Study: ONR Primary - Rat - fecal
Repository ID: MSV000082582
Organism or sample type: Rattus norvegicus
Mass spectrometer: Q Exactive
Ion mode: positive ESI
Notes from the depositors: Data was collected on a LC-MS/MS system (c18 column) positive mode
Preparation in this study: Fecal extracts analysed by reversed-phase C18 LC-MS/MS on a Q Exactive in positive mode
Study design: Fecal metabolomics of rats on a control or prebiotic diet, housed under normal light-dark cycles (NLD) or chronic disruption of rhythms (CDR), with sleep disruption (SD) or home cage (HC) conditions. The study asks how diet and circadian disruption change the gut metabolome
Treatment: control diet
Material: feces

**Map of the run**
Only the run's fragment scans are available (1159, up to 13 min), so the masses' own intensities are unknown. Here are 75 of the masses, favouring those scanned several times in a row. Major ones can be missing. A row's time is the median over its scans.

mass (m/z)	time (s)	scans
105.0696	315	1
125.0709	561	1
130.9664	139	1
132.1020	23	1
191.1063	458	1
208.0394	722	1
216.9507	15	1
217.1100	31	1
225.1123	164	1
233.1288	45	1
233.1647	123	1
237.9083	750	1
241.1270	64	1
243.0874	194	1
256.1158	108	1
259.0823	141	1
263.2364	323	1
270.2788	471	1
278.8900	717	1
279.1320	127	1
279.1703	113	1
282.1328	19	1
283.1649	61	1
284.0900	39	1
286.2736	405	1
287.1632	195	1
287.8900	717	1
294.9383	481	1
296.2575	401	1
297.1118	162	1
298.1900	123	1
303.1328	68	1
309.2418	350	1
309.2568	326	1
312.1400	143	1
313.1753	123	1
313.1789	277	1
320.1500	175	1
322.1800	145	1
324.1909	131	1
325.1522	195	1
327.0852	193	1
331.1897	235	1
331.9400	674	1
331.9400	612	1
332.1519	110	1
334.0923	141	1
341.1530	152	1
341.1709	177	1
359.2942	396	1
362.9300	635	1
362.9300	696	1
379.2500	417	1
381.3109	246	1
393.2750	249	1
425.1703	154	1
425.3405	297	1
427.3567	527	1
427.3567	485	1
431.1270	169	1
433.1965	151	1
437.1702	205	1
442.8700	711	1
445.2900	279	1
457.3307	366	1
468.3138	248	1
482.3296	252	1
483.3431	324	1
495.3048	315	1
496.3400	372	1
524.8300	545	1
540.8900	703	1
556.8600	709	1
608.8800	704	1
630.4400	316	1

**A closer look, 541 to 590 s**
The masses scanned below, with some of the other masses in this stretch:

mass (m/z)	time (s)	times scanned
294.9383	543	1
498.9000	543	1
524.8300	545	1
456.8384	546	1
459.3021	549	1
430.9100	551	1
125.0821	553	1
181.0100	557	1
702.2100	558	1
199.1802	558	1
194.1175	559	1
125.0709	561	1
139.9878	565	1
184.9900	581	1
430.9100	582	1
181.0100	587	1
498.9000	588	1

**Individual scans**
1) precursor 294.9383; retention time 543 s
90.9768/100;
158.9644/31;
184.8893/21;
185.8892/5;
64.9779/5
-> Likely salt cluster ion. Estimated probability 0.80.

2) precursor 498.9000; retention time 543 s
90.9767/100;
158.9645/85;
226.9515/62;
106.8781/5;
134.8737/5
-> Likely salt cluster ion. Estimated probability 0.96.

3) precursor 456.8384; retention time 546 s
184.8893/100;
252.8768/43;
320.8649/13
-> Likely inorganic or metal-containing ion. Estimated probability 0.80.

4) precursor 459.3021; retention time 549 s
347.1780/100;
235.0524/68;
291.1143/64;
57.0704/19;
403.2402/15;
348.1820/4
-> C28H44O3P+; most likely C28H43O3P as [M+H]+. No structure assigned. Estimated probability 0.89.
Peak assignments: 57.0704 C4H9+ | 235.0524 C12H12O3P+ | 291.1143 C16H20O3P+ | 347.1780 C20H28O3P+ | 403.2402 C24H36O3P+ (C4H8 lost)
Chance of each structure for C28H43O3P [M+H]+: bis(2,4-ditert-butylphenyl) hydrogen phosphite, CC(C)(C)c1ccc(OP(O)Oc2ccc(C(C)(C)C)cc2C(C)(C)C)c(C(C)(C)C)c1 (0.49) | bis(3,5-ditert-butylphenyl) hydrogen phosphite, CC(C)(C)c1cc(OP(O)Oc2cc(C(C)(C)C)cc(C(C)(C)C)c2)cc(C(C)(C)C)c1 (0.03) | bis(3,4-ditert-butylphenyl) hydrogen phosphite, CC(C)(C)c1ccc(OP(O)Oc2ccc(C(C)(C)C)c(C(C)(C)C)c2)cc1C(C)(C)C (0.03) | something else (0.45)

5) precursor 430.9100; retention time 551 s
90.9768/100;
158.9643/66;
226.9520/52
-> Likely salt cluster ion. Estimated probability 0.80.

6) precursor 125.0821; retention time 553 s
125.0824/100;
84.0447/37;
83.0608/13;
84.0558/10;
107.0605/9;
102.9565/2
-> Tentative composition C5H9N4+.

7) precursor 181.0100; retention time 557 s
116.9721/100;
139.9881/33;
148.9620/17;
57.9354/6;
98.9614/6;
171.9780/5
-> Likely inorganic or metal-containing ion. Estimated probability 0.80.

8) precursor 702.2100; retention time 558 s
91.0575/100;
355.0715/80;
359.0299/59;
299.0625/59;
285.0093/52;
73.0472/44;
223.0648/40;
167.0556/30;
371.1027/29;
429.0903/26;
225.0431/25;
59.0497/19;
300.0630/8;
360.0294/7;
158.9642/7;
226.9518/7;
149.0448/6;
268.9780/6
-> Likely siloxane background ion. Estimated probability 0.95.

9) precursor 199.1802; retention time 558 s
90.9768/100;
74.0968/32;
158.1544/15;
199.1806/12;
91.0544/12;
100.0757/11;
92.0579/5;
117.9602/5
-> Tentative composition C11H23N2O+. Some main peaks are unassigned, so the spectrum may be mixed.

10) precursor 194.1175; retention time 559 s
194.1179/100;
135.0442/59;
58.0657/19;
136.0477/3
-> Tentative composition C11H16NO2+. Estimated probability 0.66.
Peak assignments: 58.0657 C3H8N+ | 135.0442 C8H7O2+ (C3H9N lost) | 194.1179 C11H16NO2+ precursor
Chance of each structure for C11H16NO2 [M]+: (3-carboxyphenyl)methyl-trimethylazanium, C[N+](C)(C)Cc1cccc(C(=O)O)c1 (0.33) | (4-carboxyphenyl)methyl-trimethylazanium, C[N+](C)(C)Cc1ccc(C(=O)O)cc1 (0.05) | something else (0.62)

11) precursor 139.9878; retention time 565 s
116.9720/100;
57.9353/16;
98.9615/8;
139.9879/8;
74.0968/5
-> Likely inorganic or metal-containing ion. Estimated probability 0.80.

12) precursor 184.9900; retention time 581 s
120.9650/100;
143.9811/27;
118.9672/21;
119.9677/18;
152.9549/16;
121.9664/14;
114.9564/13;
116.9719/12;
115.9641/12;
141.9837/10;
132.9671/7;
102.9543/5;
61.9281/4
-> Likely inorganic or metal-containing ion. Estimated probability 0.80.

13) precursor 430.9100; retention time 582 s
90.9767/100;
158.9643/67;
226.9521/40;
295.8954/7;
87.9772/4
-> Likely salt cluster ion. Estimated probability 0.80.

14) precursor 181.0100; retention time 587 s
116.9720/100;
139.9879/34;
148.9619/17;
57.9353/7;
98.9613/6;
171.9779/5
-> Likely inorganic or metal-containing ion. Estimated probability 0.80.

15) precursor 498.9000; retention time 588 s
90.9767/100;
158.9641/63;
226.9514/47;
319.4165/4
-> Likely salt cluster ion. Estimated probability 0.96.

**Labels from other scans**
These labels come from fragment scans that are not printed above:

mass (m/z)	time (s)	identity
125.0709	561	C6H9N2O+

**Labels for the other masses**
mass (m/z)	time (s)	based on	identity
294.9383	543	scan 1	probably a salt cluster ion
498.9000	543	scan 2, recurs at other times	probably a salt cluster ion (perhaps background, or a peak's tail)
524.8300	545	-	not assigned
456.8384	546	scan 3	probably an inorganic or metal-containing ion
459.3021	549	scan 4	probably C28H43O3P [M+H]+
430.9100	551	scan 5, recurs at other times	probably a salt cluster ion (perhaps background, or a peak's tail)
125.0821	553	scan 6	tentatively C5H9N4+
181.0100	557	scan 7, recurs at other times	probably an inorganic or metal-containing ion (perhaps background, or a peak's tail)
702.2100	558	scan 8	probably a siloxane background ion
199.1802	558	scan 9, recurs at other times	tentatively C11H23N2O+ (the spectrum may be mixed) (perhaps background, or a peak's tail)
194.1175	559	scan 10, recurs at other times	tentatively C11H16NO2+ (perhaps background, or a peak's tail)
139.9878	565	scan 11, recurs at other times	probably an inorganic or metal-containing ion (perhaps background, or a peak's tail)
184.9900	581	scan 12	probably an inorganic or metal-containing ion
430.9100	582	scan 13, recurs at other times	probably a salt cluster ion (perhaps background, or a peak's tail)
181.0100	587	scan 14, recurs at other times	probably an inorganic or metal-containing ion (perhaps background, or a peak's tail)
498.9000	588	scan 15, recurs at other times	probably a salt cluster ion (perhaps background, or a peak's tail)